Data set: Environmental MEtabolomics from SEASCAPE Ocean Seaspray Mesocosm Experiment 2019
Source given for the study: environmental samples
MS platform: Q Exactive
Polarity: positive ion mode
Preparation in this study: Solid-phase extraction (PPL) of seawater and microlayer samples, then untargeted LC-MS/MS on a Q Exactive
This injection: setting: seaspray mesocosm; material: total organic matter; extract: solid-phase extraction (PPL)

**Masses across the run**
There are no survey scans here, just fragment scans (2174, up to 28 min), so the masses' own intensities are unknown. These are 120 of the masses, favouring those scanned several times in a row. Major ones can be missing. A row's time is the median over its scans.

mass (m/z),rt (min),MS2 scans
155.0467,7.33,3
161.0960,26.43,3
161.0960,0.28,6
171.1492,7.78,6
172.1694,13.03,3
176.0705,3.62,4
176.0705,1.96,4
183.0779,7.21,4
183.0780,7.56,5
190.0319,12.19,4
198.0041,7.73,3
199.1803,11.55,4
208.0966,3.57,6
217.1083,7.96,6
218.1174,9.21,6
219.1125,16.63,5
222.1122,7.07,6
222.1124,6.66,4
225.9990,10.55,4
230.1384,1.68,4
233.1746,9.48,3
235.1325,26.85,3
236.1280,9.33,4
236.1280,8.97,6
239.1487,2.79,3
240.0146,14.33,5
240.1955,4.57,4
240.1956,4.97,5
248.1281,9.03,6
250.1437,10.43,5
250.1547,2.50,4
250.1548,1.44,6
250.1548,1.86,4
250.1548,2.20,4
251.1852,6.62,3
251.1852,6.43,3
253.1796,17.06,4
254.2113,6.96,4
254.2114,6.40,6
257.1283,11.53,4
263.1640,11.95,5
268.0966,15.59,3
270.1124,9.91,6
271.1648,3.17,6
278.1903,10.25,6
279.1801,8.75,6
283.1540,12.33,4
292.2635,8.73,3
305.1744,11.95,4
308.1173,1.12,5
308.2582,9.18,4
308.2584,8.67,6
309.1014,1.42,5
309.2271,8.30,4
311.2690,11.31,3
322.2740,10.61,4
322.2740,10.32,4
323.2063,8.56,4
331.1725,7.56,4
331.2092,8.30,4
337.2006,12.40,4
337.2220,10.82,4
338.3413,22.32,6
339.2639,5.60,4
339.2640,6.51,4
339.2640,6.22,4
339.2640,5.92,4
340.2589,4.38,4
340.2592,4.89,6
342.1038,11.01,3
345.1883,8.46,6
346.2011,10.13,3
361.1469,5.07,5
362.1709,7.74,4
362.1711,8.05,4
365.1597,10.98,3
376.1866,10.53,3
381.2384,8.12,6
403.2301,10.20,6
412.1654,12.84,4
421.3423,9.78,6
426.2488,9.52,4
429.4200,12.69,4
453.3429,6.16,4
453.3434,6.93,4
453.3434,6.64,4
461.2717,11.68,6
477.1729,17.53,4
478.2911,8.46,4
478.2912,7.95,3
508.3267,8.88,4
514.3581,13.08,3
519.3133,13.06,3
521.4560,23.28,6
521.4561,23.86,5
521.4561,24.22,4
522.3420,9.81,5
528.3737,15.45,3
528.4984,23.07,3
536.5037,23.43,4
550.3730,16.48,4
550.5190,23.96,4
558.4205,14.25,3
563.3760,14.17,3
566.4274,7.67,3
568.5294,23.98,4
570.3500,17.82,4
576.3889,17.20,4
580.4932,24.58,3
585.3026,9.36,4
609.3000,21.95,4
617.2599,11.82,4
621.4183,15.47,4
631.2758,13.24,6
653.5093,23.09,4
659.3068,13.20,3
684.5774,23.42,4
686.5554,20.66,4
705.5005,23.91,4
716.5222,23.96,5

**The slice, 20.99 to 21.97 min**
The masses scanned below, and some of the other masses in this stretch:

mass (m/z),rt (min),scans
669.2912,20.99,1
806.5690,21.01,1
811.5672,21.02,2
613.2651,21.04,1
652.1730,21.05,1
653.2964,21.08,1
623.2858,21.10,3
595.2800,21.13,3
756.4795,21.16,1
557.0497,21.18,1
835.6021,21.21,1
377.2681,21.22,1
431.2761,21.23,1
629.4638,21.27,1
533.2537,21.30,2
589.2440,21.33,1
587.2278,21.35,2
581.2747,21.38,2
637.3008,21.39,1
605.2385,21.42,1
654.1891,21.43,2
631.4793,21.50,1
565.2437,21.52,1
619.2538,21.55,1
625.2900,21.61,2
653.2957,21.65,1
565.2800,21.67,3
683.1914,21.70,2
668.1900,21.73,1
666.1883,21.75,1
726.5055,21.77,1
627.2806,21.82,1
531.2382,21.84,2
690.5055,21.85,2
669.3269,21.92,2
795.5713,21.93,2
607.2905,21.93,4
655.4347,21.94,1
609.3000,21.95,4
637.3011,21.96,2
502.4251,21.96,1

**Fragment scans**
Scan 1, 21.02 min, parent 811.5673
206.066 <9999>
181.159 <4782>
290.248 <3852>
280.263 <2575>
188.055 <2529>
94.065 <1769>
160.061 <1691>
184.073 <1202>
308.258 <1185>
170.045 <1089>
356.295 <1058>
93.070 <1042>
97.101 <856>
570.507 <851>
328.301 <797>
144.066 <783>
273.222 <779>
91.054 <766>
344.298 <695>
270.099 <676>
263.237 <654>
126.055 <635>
Low-mass fragments fit 170.045 C7H8NO4+, 160.061 C6H10NO4+, 144.066 C6H10NO3+, 126.055 C6H8NO2+, 97.101 C7H13+, 94.065 C6H8N+, 93.070 C7H9+, 91.054 C7H7+.

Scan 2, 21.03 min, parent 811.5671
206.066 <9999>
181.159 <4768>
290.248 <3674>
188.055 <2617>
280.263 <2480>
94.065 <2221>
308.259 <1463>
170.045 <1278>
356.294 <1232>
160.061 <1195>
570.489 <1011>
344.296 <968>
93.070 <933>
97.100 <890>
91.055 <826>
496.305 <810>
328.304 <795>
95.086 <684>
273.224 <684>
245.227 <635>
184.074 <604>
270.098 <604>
Low-mass fragments fit 170.045 C7H8NO4+, 160.061 C6H10NO4+, 95.086 C7H11+, 94.065 C6H8N+, 93.070 C7H9+, 91.055 C7H7+.

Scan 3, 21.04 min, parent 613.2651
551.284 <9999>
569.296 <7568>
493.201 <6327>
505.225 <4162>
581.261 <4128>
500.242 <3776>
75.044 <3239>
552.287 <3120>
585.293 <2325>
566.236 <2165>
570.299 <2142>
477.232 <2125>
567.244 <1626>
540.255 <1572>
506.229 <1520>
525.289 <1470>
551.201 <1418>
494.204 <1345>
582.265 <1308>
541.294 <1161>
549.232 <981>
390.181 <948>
Tentative composition C34H37N4O7+. A better scan would help confirm this.

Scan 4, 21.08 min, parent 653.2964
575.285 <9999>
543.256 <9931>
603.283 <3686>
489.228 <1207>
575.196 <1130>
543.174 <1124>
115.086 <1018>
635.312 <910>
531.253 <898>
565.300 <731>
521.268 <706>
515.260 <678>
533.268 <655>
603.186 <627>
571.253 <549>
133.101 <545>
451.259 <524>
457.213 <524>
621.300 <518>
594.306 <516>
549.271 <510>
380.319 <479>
Low-mass fragments fit 133.101 C10H13+, 115.086 C5H11N2O+.

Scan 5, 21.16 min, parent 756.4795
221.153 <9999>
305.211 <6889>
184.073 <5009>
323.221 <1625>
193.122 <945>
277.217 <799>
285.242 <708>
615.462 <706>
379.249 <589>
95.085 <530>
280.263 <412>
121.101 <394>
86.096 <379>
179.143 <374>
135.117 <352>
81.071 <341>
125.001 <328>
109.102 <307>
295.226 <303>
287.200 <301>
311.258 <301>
Tentative composition C40H71NO10P+. Confidence 0.63.
Annotated peaks: 615.462 C38H63O6+; 379.249 C22H35O5+; 323.221 C19H31O4+; 305.211 C19H29O3+; 285.242 C17H33O3+; 280.263 C18H34NO+; 277.217 C18H29O2+; 221.153 C14H21O2+; 193.122 C12H17O2+; 184.073 C5H15NO4P+; 95.085 C7H11+

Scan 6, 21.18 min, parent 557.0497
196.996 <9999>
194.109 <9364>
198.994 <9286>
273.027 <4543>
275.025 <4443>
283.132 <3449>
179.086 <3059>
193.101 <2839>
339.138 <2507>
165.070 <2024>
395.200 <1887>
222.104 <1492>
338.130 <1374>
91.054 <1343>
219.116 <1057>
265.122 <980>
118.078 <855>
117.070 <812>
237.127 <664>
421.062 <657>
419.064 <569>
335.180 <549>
Low-mass fragments fit 165.070 C13H9+, 117.070 C9H9+, 91.054 C7H7+.

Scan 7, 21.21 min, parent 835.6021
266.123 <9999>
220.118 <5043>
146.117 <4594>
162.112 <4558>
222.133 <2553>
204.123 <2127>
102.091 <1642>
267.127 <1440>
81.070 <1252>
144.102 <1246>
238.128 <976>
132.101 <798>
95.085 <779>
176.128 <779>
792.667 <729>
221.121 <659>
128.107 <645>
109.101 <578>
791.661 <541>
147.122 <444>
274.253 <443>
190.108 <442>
Low-mass fragments fit 162.112 C7H16NO3+, 146.117 C7H16NO2+, 144.102 C7H14NO2+, 132.101 C6H14NO2+, 128.107 C7H14NO+, 109.101 C8H13+, 102.091 C5H12NO+, 95.085 C7H11+, 81.070 C6H9+.

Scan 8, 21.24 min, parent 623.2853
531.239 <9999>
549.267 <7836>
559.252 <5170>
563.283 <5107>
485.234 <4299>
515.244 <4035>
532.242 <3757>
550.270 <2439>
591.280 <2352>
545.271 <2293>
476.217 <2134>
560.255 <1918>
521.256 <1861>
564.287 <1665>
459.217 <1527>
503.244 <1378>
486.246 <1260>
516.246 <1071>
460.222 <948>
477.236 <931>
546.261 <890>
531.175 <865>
Ion C36H39N4O6+, likely [M+H]+ of C36H38N4O6; structure open. Confidence 0.77.
Annotated peaks: 546.261 C31H36N3O6+ (C5H3N lost); 531.239 C33H31N4O3+ (C3H8O3 lost); 521.256 C34H35NO4+•; 515.244 C33H31N4O2+; 503.244 C32H31N4O2+; 485.234 C32H29N4O+; 476.217 C27H30N3O5+; 460.222 C27H30N3O4+

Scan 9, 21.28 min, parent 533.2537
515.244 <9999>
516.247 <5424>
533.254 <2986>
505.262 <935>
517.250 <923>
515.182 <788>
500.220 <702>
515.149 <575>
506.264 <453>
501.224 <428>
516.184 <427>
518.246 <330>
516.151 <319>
Ion C33H33N4O3+, likely [M+H]+ of C33H32N4O3; structure open. A better scan would help confirm this. Confidence 0.71.
Annotated peaks: 533.254 precursor; 515.244 C33H31N4O2+ (H2O lost)

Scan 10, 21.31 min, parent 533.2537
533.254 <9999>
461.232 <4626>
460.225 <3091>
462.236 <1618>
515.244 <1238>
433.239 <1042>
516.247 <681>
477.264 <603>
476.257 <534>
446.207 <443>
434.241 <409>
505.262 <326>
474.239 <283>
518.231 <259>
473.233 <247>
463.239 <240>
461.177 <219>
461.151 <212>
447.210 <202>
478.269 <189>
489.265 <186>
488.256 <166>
Ion C33H33N4O3+, likely [M+H]+ of C33H32N4O3; structure open.

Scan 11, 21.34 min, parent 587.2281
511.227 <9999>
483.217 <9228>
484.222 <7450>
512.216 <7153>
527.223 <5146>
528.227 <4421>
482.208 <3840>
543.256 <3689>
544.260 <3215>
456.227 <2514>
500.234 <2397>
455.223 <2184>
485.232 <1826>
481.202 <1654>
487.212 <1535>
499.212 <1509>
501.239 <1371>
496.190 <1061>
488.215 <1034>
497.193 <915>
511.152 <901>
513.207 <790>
Tentative composition C35H31N4O5+. A better scan would help confirm this.

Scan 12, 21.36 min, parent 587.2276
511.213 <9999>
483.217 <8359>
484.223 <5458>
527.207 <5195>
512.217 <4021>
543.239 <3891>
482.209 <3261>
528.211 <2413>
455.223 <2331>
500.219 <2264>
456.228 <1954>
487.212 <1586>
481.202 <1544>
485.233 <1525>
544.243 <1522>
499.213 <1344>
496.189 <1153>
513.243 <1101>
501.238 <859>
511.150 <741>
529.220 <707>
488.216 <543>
Tentative composition C35H31N4O5+. A better scan would help confirm this. Confidence 0.73.
Ranked candidates for C35H30N4O5 [M+H]+: 0.27 C=CC1=C(C)c2cc3[nH]c(c(C=CC(=O)O)c3C)c3c4nc(cc5[nH]c(cc1n2)c(C)c5C=C)C(C)=C4C(=O)C3C(=O)OC; 0.73 other
Annotated peaks: 543.239 C34H31N4O3+ (CO2 lost); 527.207 C33H27N4O3+ (C2H4O2 lost); 511.213 C33H27N4O2+ (C2H4O3 lost); 499.213 C32H27N4O2+ (C3H4O3 lost); 487.212 C31H27N4O2+; 485.233 C32H29N4O+; 481.202 C32H25N4O+; 455.223 C31H27N4+

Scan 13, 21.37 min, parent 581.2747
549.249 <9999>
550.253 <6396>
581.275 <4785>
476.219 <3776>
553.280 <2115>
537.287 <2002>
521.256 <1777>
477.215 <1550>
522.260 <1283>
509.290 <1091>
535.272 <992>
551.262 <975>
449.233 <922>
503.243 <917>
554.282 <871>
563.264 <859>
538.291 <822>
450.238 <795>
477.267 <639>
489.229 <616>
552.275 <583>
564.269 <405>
Ion C34H37N4O5+, likely [M+H]+ of C34H36N4O5; structure open. Confidence 0.79. Class: Tetrapyrroles and derivatives.
Annotated peaks: 581.275 precursor; 563.264 C34H35N4O4+ (H2O lost); 553.280 C33H37N4O4+ (CO lost); 549.249 C33H33N4O4+ (CH4O lost); 509.290 C32H37N4O2+ (C2O3 lost); 503.243 C32H31N4O2+ (C2H6O3 lost); 476.219 C30H28N4O2+•; 450.238 C26H32N3O4+; 449.233 C29H29N4O+

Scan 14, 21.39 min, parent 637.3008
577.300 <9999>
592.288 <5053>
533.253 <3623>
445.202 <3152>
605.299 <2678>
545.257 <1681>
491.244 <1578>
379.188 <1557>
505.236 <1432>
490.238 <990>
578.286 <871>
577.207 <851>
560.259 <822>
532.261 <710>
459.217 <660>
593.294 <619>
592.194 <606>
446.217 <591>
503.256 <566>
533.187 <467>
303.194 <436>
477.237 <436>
Ion formula C37H41N4O6+; adduct and structure open. A better scan would help confirm this.

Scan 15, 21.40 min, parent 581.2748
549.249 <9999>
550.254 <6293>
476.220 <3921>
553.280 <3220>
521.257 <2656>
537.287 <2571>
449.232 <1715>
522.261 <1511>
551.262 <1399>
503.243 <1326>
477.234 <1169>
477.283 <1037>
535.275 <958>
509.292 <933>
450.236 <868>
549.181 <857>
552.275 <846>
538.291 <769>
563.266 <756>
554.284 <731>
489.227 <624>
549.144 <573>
Ion C34H37N4O5+, likely [M+H]+ of C34H36N4O5; structure open. Confidence 0.79. Class: Tetrapyrroles and derivatives.
Annotated peaks: 563.266 C34H35N4O4+ (H2O lost); 553.280 C33H37N4O4+ (CO lost); 549.249 C33H33N4O4+ (CH4O lost); 522.261 C32H34N4O3+•; 503.243 C32H31N4O2+ (C2H6O3 lost); 489.227 C31H29N4O2+ (C3H8O3 lost)

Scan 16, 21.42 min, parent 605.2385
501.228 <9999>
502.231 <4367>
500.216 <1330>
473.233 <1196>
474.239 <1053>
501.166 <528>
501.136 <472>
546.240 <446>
Tentative composition C35H33N4O6+. Confidence 0.54.
Ranked candidates for C35H32N4O6 [M+H]+: 0.42 C=Cc1c(C)c2cc3nc(c4c5[nH]c(cc6nc(cc1[nH]2)C(C)=C6CC)c(C)c5C(=O)C4(O)C(=O)OC)C(C=CC(=O)O)=C3C; 0.58 other
Annotated peaks: 546.240 C34H32N3O4+ (CHNO2 lost); 500.216 C29H30N3O5+

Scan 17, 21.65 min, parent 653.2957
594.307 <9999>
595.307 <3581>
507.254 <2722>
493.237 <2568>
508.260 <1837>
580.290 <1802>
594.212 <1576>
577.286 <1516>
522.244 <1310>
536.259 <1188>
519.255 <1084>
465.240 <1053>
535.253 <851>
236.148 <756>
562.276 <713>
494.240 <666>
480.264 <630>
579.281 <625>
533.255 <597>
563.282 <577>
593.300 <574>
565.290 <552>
Tentative composition C37H41N4O7+. A better scan would help confirm this.

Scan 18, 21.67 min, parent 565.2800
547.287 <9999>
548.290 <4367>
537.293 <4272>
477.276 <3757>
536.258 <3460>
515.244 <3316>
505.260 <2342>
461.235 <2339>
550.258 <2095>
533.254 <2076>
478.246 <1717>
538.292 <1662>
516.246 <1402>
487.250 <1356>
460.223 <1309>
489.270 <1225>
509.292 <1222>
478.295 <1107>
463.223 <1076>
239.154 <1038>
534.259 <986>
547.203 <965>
Ion C34H37N4O4+, likely [M+H]+ of C34H36N4O4; structure open.

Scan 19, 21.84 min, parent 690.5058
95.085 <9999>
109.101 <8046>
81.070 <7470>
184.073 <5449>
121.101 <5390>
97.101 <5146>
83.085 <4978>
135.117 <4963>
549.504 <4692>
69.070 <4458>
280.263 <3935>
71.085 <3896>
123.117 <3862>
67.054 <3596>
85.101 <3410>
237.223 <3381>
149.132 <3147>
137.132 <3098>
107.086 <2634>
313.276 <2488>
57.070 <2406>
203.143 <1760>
Lipid: PC 29:1 (C37H72NO8P, [M+H]+).
Annotated peaks: 313.276 C22H35N+•; 280.263 C18H34NO+; 203.143 C14H19O+; 184.073 C5H15NO4P+; 149.132 C11H17+; 137.132 C10H17+; 135.117 C10H15+; 123.117 C9H15+; 121.101 C9H13+; 109.101 C8H13+; 107.086 C8H11+; 97.101 C7H13+; 95.085 C7H11+; 85.101 C6H13+; 83.085 C6H11+; 81.070 C6H9+; 71.085 C5H11+; 69.070 C5H9+; 67.054 C5H7+; 57.070 C4H9+

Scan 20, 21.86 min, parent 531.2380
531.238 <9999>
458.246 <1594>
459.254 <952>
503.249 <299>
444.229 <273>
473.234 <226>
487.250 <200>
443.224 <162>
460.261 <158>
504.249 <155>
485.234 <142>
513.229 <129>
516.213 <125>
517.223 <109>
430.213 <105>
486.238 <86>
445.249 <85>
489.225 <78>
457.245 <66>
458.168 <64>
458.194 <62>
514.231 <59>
Candidate ion formulas, none certain: C33H31N4O3+ 0.29.

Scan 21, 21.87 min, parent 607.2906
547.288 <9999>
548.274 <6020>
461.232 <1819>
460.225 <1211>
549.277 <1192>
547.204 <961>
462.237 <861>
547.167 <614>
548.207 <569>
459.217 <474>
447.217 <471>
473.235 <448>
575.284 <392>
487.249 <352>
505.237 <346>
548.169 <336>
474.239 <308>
Ion C36H39N4O5+, likely [M+H]+ of C36H38N4O5; structure open.

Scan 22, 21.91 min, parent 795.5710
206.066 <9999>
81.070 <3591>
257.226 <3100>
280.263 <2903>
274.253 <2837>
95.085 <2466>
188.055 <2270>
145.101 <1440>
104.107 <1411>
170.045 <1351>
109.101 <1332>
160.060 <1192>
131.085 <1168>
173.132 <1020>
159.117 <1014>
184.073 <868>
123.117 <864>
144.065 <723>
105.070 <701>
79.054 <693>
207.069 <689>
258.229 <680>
Low-mass fragments fit 173.132 C13H17+, 170.045 C7H8NO4+, 160.060 C6H10NO4+, 159.117 C12H15+, 145.101 C11H13+, 144.065 C6H10NO3+, 131.085 C10H11+, 123.117 C9H15+, 109.101 C8H13+, 105.070 C8H9+, 104.107 C5H14NO+, 95.085 C7H11+, 81.070 C6H9+, 79.054 C6H7+.

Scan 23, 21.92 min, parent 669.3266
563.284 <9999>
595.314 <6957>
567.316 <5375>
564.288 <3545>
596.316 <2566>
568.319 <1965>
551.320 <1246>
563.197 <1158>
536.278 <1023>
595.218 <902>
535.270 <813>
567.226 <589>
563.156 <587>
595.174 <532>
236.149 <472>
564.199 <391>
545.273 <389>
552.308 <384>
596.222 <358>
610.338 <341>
Ion formula C38H45N4O7+; adduct and structure open. A better scan would help confirm this.

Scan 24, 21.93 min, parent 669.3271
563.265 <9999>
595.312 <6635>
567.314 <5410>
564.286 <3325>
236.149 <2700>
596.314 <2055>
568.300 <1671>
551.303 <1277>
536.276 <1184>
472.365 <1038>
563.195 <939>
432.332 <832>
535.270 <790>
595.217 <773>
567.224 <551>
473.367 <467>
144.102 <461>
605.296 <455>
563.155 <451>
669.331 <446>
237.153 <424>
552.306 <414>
Ion C38H45N4O7+, likely [M+H]+ of C38H44N4O7; structure open. A better scan would help confirm this. Confidence 0.90.
Ranked candidates for C38H44N4O7 [M+H]+: 0.19 CCc1c(C)c2[nH]c1=Cc1[nH]c3c(c1C)C(=O)C(C)(C(=O)OC)C3=C1NC(=Cc3[nH]c(c(CC(=O)OC)c3C)C=2)C(C)C1CCC(=O)OC; 0.81 other
Annotated peaks: 669.331 precursor; 605.296 C33H41N4O7+ (C5H4 lost); 567.224 C32H31N4O6+; 563.265 C34H35N4O4+; 236.149 C10H22NO5+; 144.102 C7H14NO2+

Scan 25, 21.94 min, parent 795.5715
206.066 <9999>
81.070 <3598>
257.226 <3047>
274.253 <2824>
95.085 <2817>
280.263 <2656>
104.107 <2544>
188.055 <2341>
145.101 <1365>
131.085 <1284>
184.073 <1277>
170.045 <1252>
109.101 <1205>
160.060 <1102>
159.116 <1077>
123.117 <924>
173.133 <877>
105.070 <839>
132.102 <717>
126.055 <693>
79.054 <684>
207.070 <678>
Low-mass fragments fit 173.133 C13H17+, 170.045 C7H8NO4+, 159.116 C12H15+, 145.101 C11H13+, 132.102 C6H14NO2+, 131.085 C10H11+, 126.055 C6H8NO2+, 123.117 C9H15+, 109.101 C8H13+, 105.070 C8H9+, 104.107 C5H14NO+, 95.085 C7H11+, 81.070 C6H9+, 79.054 C6H7+. Often a marker: 104.107 (choline); isomers are possible.

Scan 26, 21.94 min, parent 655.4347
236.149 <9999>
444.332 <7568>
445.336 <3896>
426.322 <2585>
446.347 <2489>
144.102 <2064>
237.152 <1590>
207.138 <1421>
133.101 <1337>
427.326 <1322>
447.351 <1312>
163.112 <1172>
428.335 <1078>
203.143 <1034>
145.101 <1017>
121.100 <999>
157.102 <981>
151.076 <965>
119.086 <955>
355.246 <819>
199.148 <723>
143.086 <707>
Tentative composition C35H63N2O7S+. Confidence 0.68.
Annotated peaks: 447.351 C25H51O4S+; 446.347 C24H48NO6+; 445.336 C28H47NOS+•; 444.332 C24H46NO6+; 427.326 C28H45NS+•; 426.322 C24H44NO5+; 355.246 C24H35S+; 236.149 C10H22NO5+; 207.138 C13H19O2+; 203.143 C14H19O+; 199.148 C15H19+; 163.112 C11H15O+; 157.102 C12H13+; 151.076 C9H11O2+; 145.101 C11H13+; 144.102 C7H14NO2+; 143.086 C11H11+; 133.101 C10H13+; 121.100 C9H13+; 119.086 C9H11+

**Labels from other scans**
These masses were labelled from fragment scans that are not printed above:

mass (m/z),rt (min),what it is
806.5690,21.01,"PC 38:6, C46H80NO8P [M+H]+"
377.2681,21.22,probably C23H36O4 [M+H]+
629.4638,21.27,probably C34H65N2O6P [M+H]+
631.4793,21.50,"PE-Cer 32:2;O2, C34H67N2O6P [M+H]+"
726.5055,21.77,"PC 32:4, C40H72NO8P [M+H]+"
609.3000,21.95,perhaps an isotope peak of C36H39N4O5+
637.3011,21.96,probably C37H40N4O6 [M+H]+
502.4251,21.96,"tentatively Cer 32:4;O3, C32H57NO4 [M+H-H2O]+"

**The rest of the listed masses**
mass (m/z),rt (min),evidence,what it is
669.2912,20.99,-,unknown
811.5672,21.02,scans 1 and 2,unknown
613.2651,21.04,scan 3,tentatively C34H37N4O7+
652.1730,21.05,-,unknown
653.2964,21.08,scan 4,unknown
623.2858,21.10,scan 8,probably C36H38N4O6 [M+H]+
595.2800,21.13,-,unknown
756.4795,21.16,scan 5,tentatively C40H71NO10P+
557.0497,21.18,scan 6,unknown
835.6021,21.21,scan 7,unknown
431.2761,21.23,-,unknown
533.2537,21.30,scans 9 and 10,probably C33H32N4O3 [M+H]+
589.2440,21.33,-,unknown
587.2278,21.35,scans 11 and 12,tentatively C35H31N4O5+
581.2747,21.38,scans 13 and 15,probably C34H36N4O5 [M+H]+
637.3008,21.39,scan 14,probably C37H41N4O6+
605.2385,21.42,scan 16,tentatively C35H33N4O6+
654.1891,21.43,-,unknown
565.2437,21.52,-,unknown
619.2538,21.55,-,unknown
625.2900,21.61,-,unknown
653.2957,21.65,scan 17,tentatively C37H41N4O7+
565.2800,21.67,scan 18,probably C34H36N4O4 [M+H]+
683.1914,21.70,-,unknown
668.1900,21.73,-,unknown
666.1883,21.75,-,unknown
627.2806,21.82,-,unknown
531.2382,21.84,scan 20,unknown
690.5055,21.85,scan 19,"PC 29:1, C37H72NO8P [M+H]+"
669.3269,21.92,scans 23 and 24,probably C38H44N4O7 [M+H]+
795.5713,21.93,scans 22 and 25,unknown
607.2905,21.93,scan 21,probably C36H38N4O5 [M+H]+
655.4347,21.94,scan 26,tentatively C35H63N2O7S+